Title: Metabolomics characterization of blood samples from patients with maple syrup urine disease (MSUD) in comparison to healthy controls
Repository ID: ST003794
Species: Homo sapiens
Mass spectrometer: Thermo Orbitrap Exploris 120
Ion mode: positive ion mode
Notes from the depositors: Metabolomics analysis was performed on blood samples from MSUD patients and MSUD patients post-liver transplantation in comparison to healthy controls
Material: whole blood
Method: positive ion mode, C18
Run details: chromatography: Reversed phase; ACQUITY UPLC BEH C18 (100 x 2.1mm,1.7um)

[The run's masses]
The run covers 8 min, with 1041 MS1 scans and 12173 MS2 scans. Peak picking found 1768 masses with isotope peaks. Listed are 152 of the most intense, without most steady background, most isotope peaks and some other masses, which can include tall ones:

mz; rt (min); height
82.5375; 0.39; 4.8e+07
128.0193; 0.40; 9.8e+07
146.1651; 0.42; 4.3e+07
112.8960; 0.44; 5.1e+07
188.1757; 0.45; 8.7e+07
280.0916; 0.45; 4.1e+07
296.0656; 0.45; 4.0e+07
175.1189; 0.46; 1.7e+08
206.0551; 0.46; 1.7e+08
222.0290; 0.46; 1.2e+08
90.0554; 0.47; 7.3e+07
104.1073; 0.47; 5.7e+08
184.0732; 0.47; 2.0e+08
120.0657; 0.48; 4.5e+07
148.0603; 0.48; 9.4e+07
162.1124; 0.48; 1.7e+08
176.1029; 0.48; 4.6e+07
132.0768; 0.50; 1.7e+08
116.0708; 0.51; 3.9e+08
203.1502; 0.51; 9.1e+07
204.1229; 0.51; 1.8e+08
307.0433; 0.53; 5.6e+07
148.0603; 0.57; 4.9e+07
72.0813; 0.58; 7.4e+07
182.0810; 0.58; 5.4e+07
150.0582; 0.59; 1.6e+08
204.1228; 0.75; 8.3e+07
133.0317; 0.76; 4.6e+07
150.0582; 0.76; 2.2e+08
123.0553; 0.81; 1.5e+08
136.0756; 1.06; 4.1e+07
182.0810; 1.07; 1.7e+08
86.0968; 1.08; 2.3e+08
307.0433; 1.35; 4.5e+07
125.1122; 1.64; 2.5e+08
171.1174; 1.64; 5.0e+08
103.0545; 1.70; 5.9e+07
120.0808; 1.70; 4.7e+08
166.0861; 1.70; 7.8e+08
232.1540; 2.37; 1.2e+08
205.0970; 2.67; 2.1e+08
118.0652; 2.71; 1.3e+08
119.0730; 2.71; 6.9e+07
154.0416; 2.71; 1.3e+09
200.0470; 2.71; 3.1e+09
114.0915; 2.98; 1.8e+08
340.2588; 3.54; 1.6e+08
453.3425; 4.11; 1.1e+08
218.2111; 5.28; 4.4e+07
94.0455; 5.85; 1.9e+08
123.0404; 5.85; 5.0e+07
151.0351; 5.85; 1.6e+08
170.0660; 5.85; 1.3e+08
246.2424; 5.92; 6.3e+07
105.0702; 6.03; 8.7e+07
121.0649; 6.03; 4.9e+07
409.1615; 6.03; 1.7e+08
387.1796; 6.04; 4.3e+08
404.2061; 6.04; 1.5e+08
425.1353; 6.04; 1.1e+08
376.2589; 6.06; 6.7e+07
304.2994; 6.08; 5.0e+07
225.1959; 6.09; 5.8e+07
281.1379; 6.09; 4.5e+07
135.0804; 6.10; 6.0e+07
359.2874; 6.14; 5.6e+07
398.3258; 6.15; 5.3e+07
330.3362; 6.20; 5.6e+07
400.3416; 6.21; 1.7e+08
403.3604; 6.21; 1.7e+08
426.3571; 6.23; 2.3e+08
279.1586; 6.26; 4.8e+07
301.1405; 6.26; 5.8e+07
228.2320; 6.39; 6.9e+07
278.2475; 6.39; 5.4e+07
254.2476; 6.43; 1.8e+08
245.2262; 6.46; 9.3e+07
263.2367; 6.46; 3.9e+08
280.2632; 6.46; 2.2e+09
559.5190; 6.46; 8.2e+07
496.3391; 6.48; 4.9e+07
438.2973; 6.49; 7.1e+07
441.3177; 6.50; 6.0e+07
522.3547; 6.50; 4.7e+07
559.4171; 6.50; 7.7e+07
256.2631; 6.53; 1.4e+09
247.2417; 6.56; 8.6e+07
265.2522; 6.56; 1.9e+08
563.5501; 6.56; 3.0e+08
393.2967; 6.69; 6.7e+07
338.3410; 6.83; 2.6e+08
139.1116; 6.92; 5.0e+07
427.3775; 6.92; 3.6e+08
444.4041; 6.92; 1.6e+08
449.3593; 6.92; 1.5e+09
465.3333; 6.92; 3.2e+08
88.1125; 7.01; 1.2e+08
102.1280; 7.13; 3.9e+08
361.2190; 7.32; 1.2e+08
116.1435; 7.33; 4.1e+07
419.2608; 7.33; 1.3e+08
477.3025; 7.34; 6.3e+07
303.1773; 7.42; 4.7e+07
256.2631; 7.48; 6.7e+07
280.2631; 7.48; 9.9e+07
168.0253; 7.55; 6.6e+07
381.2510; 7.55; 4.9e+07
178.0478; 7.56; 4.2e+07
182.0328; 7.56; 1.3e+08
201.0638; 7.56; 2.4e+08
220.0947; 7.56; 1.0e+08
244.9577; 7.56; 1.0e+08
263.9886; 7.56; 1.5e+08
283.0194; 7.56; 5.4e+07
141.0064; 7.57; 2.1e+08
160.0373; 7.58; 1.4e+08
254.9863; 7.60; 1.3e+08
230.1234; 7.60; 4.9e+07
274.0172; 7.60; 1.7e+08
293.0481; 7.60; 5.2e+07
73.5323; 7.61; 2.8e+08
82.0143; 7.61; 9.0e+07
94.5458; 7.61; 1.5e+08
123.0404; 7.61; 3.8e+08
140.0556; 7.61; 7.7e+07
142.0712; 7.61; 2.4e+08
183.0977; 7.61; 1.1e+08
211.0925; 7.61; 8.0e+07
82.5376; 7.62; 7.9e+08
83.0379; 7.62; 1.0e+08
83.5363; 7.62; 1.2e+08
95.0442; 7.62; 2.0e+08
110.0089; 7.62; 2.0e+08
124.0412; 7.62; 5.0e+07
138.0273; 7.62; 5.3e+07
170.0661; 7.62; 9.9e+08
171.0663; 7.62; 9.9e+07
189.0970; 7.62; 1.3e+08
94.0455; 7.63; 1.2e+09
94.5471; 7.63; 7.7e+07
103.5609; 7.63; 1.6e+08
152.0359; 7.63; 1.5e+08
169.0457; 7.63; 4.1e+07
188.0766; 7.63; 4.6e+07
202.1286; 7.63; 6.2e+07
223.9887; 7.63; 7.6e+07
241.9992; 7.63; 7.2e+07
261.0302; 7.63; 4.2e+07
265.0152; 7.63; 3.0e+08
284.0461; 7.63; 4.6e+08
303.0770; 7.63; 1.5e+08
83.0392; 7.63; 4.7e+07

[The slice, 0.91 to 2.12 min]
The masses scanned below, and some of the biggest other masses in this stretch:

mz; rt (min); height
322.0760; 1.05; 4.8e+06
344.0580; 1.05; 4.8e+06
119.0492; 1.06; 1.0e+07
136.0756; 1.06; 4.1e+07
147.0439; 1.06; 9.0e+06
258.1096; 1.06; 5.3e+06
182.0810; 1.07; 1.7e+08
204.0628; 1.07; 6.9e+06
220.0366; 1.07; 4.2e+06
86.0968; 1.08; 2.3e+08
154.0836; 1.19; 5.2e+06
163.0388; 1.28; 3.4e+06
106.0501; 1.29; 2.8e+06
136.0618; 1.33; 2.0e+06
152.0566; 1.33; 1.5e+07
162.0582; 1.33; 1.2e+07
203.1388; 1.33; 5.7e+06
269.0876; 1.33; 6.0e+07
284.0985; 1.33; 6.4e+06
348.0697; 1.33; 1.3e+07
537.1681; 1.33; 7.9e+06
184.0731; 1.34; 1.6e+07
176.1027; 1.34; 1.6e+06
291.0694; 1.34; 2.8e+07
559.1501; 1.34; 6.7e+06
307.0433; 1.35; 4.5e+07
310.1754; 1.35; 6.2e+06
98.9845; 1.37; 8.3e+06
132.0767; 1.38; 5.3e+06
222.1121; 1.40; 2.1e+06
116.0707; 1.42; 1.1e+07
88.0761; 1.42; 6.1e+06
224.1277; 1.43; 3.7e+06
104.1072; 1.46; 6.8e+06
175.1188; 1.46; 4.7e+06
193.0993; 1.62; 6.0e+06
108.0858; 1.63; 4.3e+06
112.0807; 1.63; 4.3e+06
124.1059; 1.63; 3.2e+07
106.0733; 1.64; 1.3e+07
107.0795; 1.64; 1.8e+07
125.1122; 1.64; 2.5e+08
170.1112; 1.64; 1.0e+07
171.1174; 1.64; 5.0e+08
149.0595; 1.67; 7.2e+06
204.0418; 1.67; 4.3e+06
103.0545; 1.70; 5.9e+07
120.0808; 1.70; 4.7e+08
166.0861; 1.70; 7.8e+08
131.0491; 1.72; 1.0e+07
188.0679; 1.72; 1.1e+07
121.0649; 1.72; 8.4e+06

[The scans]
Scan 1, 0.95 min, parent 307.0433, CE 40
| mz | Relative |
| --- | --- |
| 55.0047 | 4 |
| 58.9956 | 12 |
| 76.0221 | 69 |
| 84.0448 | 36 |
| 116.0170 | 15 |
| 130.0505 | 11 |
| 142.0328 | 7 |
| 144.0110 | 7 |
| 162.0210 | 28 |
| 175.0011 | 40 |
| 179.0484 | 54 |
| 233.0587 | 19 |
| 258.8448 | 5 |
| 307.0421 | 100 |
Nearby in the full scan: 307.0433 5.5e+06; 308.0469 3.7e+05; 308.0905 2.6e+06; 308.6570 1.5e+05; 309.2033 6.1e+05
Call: Mass differences fit C5H8O4 to 175.0011. Small ions: 130.0505 C5H8NO3+, 84.0448 C4H6NO+. Possible markers: 84.0448 (glutamate or glutamine fragment).

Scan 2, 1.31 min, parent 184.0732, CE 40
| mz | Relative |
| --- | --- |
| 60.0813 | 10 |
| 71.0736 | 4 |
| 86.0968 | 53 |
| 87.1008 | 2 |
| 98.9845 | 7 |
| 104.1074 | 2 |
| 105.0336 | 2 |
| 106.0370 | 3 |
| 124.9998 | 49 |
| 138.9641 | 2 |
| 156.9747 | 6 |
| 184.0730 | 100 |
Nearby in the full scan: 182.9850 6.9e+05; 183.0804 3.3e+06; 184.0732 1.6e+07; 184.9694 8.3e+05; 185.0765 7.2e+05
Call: [M]+, C5H15NO4P, C[N+](C)(C)CCOP(=O)(O)O, Phosphocholine [level 2]. Belongs to Organic nitrogen compounds / Organonitrogen compounds.
Assigned peaks: 184.0730: C5H15NO4P+ (precursor) | 124.9998: C2H6O4P+ (loss of C3H9N) | 104.1074: C5H14NO+ choline | 98.9845: H4O4P+ (loss of C5H11N) | 86.0968: C5H12N+ (loss of H3PO4) | 60.0813: C3H10N+ protonated trimethylamine

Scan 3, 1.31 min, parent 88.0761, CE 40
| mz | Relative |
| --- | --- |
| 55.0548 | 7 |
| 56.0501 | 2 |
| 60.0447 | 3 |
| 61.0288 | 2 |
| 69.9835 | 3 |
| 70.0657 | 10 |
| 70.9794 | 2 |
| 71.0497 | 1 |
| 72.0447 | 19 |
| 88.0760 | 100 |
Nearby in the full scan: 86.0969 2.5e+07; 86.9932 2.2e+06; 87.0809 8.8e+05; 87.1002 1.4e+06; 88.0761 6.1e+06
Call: Ion formula C4H10NO+; adduct and structure open. (p = 0.92).
Candidates for C4H9NO [M+H]+, with the chance of each: Isobutyramide, CC(C)C(N)=O 34% | Dimethylacetamide, CC(=O)N(C)C 17% | Butyramide, CCCC(N)=O 13% | 2-amino-2-methylcyclopropan-1-ol, CC1(N)CC1O 4% | butanal oxime, CCCC=NO 4% | not listed 28%
Assigned peaks: 88.0760: C4H10NO+ (precursor) | 72.0447: C3H6NO+ (loss of CH4) | 71.0497: C4H7O+ (loss of NH3) | 70.0657: C4H8N+ (loss of H2O) | 60.0447: C2H6NO+ (loss of C2H4) | 56.0501: C3H6N+ (loss of CH4O)

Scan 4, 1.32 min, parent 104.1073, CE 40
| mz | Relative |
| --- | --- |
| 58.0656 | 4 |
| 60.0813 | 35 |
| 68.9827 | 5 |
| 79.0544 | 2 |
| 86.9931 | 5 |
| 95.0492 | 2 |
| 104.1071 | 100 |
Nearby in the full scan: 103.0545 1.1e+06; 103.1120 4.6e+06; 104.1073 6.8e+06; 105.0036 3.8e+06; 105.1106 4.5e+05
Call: Ion formula C5H14NO+; adduct and structure open. (p = 0.99). Class: Organonitrogen compounds. May be an in-source fragment.
Assigned peaks: 104.1071: C5H14NO+ (precursor) | 60.0813: C3H10N+ (loss of C2H4O) | 58.0656: C3H8N+ (loss of C2H6O)

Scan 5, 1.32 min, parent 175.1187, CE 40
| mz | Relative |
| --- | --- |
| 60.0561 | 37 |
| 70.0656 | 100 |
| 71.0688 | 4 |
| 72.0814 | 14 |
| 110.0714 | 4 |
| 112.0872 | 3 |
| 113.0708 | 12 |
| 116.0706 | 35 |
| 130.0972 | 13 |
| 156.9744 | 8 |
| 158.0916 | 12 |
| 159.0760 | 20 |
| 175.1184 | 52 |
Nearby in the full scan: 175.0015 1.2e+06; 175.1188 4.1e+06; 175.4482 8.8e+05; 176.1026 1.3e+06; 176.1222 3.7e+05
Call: Neutral formula C6H14N4O2 ([M+H]+); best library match Arginine, SMILES N=C(N)NCCCC(N)C(=O)O.
Assigned peaks: 175.1184: C6H15N4O2+ (precursor) | 158.0916: C6H12N3O2+ (loss of NH3) | 130.0972: C5H12N3O+ (loss of CH3NO) | 116.0706: C5H10NO2+ from *CCCC(N)C(=O)O | 112.0872: C5H10N3+ (loss of CH5NO2) | 72.0814: C4H10N+ | 70.0656: C4H8N+

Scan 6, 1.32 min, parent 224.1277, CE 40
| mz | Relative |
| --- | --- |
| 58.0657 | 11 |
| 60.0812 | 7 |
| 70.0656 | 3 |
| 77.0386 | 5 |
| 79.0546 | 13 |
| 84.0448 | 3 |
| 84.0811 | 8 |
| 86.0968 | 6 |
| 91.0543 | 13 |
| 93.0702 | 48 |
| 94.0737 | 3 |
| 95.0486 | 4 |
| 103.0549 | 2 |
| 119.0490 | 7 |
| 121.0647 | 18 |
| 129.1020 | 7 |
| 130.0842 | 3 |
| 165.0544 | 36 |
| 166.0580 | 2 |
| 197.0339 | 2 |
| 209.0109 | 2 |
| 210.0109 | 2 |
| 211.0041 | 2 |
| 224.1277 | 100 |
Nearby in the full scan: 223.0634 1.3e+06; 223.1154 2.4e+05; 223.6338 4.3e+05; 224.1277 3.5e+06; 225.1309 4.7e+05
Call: Ion formula C12H18NO3+; adduct and structure open. (p = 1.00).
Candidates for C12H18NO3 [M]+, with the chance of each: tyrosine betaine, C[N+](C)(C)C(Cc1ccc(O)cc1)C(=O)O 10% | C[N+](C)(C)CC(OC(=O)O)c1ccccc1 (in silico) 5% | not listed 85%
Assigned peaks: 224.1277: C12H18NO3+ (precursor) | 165.0544: C9H9O3+ (loss of C3H9N) | 121.0647: C8H9O+ | 119.0490: C8H7O+ | 103.0549: C8H7+ | 95.0486: C6H7O+ | 93.0702: C7H9+ | 91.0543: C7H7+ | 86.0968: C5H12N+ | 84.0811: C5H10N+ | 84.0448: C4H6NO+ | 79.0546: C6H7+ | 77.0386: C6H5+ | 70.0656: C4H8N+ | 60.0812: C3H10N+ | 58.0657: C3H8N+

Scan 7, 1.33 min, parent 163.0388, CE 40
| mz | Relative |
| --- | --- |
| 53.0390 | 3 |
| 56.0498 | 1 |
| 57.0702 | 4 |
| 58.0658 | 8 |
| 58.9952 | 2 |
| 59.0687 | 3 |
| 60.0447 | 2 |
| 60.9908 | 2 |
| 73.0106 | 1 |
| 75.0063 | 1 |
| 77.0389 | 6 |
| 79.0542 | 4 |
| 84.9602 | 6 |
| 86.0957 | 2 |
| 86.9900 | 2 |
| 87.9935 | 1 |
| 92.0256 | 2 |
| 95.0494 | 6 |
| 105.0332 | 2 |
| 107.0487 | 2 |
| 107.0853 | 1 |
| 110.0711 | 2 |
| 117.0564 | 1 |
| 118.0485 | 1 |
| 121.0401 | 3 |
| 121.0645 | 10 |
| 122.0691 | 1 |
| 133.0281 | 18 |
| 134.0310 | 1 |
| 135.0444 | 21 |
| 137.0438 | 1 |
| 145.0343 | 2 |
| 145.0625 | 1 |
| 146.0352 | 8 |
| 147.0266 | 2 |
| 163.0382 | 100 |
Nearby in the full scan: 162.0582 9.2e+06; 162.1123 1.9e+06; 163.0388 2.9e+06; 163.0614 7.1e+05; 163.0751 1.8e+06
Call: Ion formula C9H7O3+; adduct and structure open. (p = 1.00).
Candidates, with the chance of each: 4-Methylphthalic anhydride, Cc1ccc2c(c1)C(=O)OC2=O as [M+H]+ 15% | 3-Methylphthalic anhydride, Cc1cccc2c1C(=O)OC2=O as [M+H]+ 7% | 3-hydroxy-4-methoxy-3H-2-benzofuran-1-one, COc1cccc2c1C(O)OC2=O as [M+H-H2O]+ 5% | not listed 73%
Assigned peaks: 163.0382: C9H7O3+ (precursor) | 135.0444: C8H7O2+ (loss of CO) | 133.0281: C8H5O2+ (loss of CH2O) | 107.0487: C7H7O+ (loss of C2O2) | 105.0332: C7H5O+ (loss of C2H2O2) | 92.0256: C6H4O+• | 79.0542: C6H7+ (loss of C3O3) | 77.0389: C6H5+ (loss of C3H2O3)

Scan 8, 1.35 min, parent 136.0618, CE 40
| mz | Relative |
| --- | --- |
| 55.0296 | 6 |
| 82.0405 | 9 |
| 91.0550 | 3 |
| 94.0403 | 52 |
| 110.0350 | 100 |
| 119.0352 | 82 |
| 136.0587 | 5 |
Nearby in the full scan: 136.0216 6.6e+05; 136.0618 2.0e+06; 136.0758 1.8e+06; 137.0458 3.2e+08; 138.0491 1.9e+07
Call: Ion formula C5H6N5+; adduct and structure open. (p = 1.00) The spectrum may be mixed.
Assigned peaks: 119.0352: C5H3N4+ (loss of NH3) | 94.0403: C4H4N3+ (loss of CH2N2) | 82.0405: C3H4N3+ (loss of C2H2N2) | 55.0296: C2H3N2+ (loss of C3H3N3)

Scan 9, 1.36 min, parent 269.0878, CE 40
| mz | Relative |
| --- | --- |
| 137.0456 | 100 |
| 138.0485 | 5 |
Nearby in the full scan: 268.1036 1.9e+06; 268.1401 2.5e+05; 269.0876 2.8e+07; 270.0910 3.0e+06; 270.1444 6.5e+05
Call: Best structure, with high confidence: Inosine, O=c1nc[nH]c2c1ncn2C1OC(CO)C(O)C1O (C10H12N4O5, [M+H]+). (p = 0.91).
Candidates for C10H12N4O5 [M+H]+, with the chance of each: Inosine, O=c1nc[nH]c2c1ncn2C1OC(CO)C(O)C1O 91% | not listed 9%
Assigned peaks: 137.0456: C5H5N4O+ from *n1cnc2c(=O)nc[nH]c21

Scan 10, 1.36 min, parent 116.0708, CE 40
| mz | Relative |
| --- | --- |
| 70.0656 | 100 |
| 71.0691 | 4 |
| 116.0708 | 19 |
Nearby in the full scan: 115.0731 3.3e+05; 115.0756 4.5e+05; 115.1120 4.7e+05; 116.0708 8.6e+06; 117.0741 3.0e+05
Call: Ion formula C5H10NO2+; adduct and structure open. (p = 0.92). Class: Carboxylic acids and derivatives. May be an in-source fragment.
Assigned peaks: 116.0708: C5H10NO2+ (precursor) | 70.0656: C4H8N+ (loss of CH2O2)

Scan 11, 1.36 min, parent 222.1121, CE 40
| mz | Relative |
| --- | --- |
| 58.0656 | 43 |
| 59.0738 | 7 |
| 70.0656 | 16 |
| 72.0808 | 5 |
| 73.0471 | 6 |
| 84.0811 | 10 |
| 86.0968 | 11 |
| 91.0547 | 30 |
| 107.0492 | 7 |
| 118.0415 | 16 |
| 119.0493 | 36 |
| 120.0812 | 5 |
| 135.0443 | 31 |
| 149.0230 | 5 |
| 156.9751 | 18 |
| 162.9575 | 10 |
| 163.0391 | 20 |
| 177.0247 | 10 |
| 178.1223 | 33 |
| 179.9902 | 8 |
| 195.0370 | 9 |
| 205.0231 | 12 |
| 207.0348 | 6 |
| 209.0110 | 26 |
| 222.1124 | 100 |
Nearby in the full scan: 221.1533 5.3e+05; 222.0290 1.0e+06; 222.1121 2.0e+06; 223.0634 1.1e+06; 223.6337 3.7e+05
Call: Ion formula C12H16NO3+; adduct and structure open. (p = 1.00).
Assigned peaks: 222.1124: C12H16NO3+ (precursor) | 178.1223: C11H16NO+ (loss of CO2) | 163.0391: C9H7O3+ (loss of C3H9N) | 149.0230: C8H5O3+ (loss of C4H11N) | 135.0443: C8H7O2+ (loss of C4H9NO) | 120.0812: C8H10N+ | 119.0493: C8H7O+ | 118.0415: C8H6O+• | 107.0492: C7H7O+ | 91.0547: C7H7+ | 86.0968: C5H12N+ | 84.0811: C5H10N+ | 72.0808: C4H10N+ | 70.0656: C4H8N+ | 58.0656: C3H8N+

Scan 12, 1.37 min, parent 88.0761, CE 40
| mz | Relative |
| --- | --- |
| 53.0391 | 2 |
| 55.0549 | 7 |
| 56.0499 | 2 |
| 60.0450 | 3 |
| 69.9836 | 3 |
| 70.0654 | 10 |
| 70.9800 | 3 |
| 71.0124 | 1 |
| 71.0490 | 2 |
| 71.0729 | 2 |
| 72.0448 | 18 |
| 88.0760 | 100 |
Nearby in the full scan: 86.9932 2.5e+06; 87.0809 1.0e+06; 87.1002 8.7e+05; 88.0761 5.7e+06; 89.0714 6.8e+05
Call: Ion formula C4H10NO+; adduct and structure open. (p = 0.92).
Candidates for C4H9NO [M+H]+, with the chance of each: Isobutyramide, CC(C)C(N)=O 34% | Dimethylacetamide, CC(=O)N(C)C 17% | Butyramide, CCCC(N)=O 13% | 2-amino-2-methylcyclopropan-1-ol, CC1(N)CC1O 4% | butanal oxime, CCCC=NO 4% | not listed 28%
Assigned peaks: 88.0760: C4H10NO+ (precursor) | 72.0448: C3H6NO+ (loss of CH4) | 71.0490: C4H7O+ (loss of NH3) | 70.0654: C4H8N+ (loss of H2O) | 60.0450: C2H6NO+ (loss of C2H4) | 56.0499: C3H6N+ (loss of CH4O) | 53.0391: C4H5+ (loss of H2O + NH3)

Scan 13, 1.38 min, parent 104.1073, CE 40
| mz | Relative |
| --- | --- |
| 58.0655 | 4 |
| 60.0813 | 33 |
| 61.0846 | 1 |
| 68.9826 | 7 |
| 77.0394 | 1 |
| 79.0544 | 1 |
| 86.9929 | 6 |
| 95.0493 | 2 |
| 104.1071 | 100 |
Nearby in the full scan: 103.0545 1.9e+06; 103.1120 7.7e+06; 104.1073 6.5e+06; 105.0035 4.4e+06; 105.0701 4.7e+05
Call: Ion formula C5H14NO+; adduct and structure open. (p = 0.99). Class: Organonitrogen compounds. May be an in-source fragment.
Assigned peaks: 104.1071: C5H14NO+ (precursor) | 60.0813: C3H10N+ (loss of C2H4O) | 58.0655: C3H8N+ (loss of C2H6O)

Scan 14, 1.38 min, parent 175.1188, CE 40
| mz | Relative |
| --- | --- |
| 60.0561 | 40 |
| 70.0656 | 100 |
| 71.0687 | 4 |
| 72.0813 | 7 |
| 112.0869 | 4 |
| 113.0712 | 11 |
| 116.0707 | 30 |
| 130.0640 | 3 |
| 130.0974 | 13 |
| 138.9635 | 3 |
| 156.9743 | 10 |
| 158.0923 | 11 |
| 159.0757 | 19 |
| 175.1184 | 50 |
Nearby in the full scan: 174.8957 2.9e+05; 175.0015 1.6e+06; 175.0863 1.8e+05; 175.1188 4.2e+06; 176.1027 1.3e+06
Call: Tentative: Arginine (C6H14N4O2, [M+H]+), N=C(N)NCCCC(N)C(=O)O, or a close isomer. Compound class: Carboxylic acids and derivatives.
Assigned peaks: 175.1184: C6H15N4O2+ (precursor) | 158.0923: C6H12N3O2+ (loss of NH3) | 130.0974: C5H12N3O+ (loss of CH3NO) | 116.0707: C5H10NO2+ (loss of CH5N3) | 112.0869: C5H10N3+ (loss of CH5NO2) | 72.0813: C4H10N+ | 70.0656: C4H8N+

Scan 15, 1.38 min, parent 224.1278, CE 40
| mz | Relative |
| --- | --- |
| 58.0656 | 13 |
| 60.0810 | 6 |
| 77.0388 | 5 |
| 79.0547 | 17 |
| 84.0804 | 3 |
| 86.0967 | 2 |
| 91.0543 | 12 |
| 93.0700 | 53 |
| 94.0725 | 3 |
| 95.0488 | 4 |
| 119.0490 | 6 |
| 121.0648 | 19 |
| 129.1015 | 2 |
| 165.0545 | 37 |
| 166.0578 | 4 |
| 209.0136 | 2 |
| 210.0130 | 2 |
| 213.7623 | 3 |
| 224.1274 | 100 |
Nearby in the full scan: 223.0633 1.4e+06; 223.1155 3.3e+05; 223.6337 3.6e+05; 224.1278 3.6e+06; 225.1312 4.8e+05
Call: Ion formula C12H18NO3+; adduct and structure open. (p = 1.00).
Candidates for C12H18NO3 [M]+, with the chance of each: tyrosine betaine, C[N+](C)(C)C(Cc1ccc(O)cc1)C(=O)O 10% | C[N+](C)(C)CC(OC(=O)O)c1ccccc1 (in silico) 5% | not listed 85%
Assigned peaks: 224.1274: C12H18NO3+ (precursor) | 165.0545: C9H9O3+ (loss of C3H9N) | 121.0648: C8H9O+ | 119.0490: C8H7O+ | 95.0488: C6H7O+ | 93.0700: C7H9+ | 91.0543: C7H7+ | 86.0967: C5H12N+ | 84.0804: C5H10N+ | 79.0547: C6H7+ | 77.0388: C6H5+ | 60.0810: C3H10N+ | 58.0656: C3H8N+

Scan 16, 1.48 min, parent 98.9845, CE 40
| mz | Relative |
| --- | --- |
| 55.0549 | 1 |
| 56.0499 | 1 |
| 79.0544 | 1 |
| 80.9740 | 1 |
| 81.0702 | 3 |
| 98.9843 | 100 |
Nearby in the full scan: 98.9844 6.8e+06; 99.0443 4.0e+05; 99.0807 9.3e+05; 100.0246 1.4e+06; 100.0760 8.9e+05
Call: Ion formula H4O4P+; adduct and structure open. May be an in-source fragment.

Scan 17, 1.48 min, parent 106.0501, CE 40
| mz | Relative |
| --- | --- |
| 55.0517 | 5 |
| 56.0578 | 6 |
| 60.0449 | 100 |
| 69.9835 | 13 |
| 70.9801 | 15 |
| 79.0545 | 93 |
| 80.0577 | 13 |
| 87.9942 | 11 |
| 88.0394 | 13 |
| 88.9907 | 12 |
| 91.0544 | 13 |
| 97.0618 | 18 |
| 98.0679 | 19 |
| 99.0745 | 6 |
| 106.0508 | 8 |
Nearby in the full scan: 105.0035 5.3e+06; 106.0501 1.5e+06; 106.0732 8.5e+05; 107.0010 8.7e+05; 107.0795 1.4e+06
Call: [M+H]+ of C3H7NO3, probably SERINE, NC(CO)C(=O)O. Much of the strong signal is not assigned to this ion. The spectrum may be mixed.

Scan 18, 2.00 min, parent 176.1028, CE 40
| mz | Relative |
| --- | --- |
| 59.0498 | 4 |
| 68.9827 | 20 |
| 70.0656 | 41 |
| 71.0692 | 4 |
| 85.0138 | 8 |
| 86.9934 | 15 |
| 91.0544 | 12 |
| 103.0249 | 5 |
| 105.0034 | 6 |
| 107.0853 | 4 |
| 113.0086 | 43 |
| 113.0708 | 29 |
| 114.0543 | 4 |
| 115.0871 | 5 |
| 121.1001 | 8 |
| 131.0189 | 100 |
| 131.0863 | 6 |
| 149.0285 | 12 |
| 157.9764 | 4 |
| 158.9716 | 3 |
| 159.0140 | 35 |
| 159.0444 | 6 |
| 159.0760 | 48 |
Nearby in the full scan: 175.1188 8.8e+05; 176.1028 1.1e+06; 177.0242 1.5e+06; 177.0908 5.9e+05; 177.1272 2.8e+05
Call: Best structure, with high confidence: Citrulline, NC(=O)NCCCC(N)C(=O)O (C6H13N3O3, [M+H]+). Much of the strong signal is not assigned to this ion.

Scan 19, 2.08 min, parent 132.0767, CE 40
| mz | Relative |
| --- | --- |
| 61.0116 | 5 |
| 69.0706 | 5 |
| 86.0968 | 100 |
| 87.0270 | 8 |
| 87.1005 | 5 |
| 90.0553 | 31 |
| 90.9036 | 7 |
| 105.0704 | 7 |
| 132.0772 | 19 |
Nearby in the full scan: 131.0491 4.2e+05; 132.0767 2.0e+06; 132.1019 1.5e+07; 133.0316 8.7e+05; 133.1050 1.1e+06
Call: Ion formula C4H10N3O2+; adduct and structure open. Much of the strong signal is not assigned to this ion. The spectrum may be mixed.

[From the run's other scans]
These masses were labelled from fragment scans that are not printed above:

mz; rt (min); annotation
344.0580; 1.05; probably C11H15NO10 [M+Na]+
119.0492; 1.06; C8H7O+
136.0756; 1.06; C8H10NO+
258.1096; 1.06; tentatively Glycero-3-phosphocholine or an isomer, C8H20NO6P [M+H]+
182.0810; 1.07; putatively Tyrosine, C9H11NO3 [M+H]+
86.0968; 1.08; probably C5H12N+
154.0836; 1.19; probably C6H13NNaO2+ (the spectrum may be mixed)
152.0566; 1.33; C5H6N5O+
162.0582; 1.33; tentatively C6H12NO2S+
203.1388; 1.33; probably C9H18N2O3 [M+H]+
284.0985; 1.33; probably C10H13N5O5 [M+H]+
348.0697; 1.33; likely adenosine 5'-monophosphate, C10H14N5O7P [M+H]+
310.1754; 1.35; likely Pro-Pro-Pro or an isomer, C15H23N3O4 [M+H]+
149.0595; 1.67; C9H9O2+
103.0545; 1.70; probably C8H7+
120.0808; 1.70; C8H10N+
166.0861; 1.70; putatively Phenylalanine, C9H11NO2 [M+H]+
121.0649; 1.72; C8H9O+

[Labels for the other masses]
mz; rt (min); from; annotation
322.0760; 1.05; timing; probably [M+H]+ of the molecule that gives 344.0580 (C11H15NO10)
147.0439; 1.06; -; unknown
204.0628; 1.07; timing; probably [M+Na]+ of the molecule that gives 182.0810 (putatively Tyrosine)
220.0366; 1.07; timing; probably [M+K]+ of the molecule that gives 182.0810 (putatively Tyrosine)
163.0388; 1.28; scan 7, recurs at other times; C9H7O3+ (perhaps background, or a peak's tail)
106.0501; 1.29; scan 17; likely SERINE, C3H7NO3 [M+H]+ (the spectrum may be mixed)
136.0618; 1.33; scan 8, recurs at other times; C5H6N5+ (the spectrum may be mixed) (perhaps background, or a peak's tail)
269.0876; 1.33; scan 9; Inosine, C10H12N4O5 [M+H]+
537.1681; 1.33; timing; probably [2M+H]+ of the molecule that gives 269.0876 (Inosine)
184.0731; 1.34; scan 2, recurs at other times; putatively Phosphocholine, C5H15NO4P [M]+ (perhaps background, or a peak's tail)
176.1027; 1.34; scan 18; likely Citrulline, C6H13N3O3 [M+H]+ (the spectrum may be mixed)
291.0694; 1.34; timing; probably [M+Na]+ of the molecule that gives 269.0876 (Inosine)
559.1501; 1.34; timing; probably [2M+Na]+ of the molecule that gives 269.0876 (Inosine)
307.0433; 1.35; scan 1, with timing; probably [M+K]+ of the molecule that gives 269.0876 (Inosine)
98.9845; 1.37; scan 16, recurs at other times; probably H4O4P+ (perhaps background, or a peak's tail)
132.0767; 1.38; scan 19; probably C4H10N3O2+ (the spectrum may be mixed)
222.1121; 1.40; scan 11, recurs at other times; C12H16NO3+ (perhaps background, or a peak's tail)
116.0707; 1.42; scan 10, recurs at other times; C5H10NO2+ (perhaps background, or a peak's tail)
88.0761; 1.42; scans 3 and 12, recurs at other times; C4H10NO+ (perhaps background, or a peak's tail)
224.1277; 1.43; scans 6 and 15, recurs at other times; C12H18NO3+ (perhaps background, or a peak's tail)
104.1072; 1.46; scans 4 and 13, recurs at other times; C5H14NO+ (perhaps background, or a peak's tail)
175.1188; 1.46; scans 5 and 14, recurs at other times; putatively Arginine, C6H14N4O2 [M+H]+ (perhaps background, or a peak's tail)
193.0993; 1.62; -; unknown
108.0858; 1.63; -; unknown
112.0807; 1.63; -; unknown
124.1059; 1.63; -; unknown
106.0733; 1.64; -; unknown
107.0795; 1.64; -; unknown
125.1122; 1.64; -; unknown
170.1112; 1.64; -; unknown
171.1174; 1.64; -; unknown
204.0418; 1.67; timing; probably [M+K]+ of the molecule that gives 166.0861 (putatively Phenylalanine)
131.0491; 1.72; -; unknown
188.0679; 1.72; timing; probably [M+Na]+ of the molecule that gives 166.0861 (putatively Phenylalanine)

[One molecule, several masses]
- At 1.05 min, 2 masses probably come from one molecule, C11H15NO10: 344.0580 [M+Na]+ and 322.0760 [M+H]+.
- At 1.07 min, 3 masses probably come from one molecule, putatively Tyrosine (C9H11NO3): 182.0810 [M+H]+, 204.0628 [M+Na]+ and 220.0366 [M+K]+.
- At 1.33 min, 5 masses probably come from one molecule, Inosine (C10H12N4O5): 269.0876 [M+H]+, 291.0694 [M+Na]+, 307.0433 [M+K]+, 537.1681 [2M+H]+ and 559.1501 [2M+Na]+.
- At 1.70 min, 3 masses probably come from one molecule, putatively Phenylalanine (C9H11NO2): 166.0861 [M+H]+, 188.0679 [M+Na]+ and 204.0418 [M+K]+.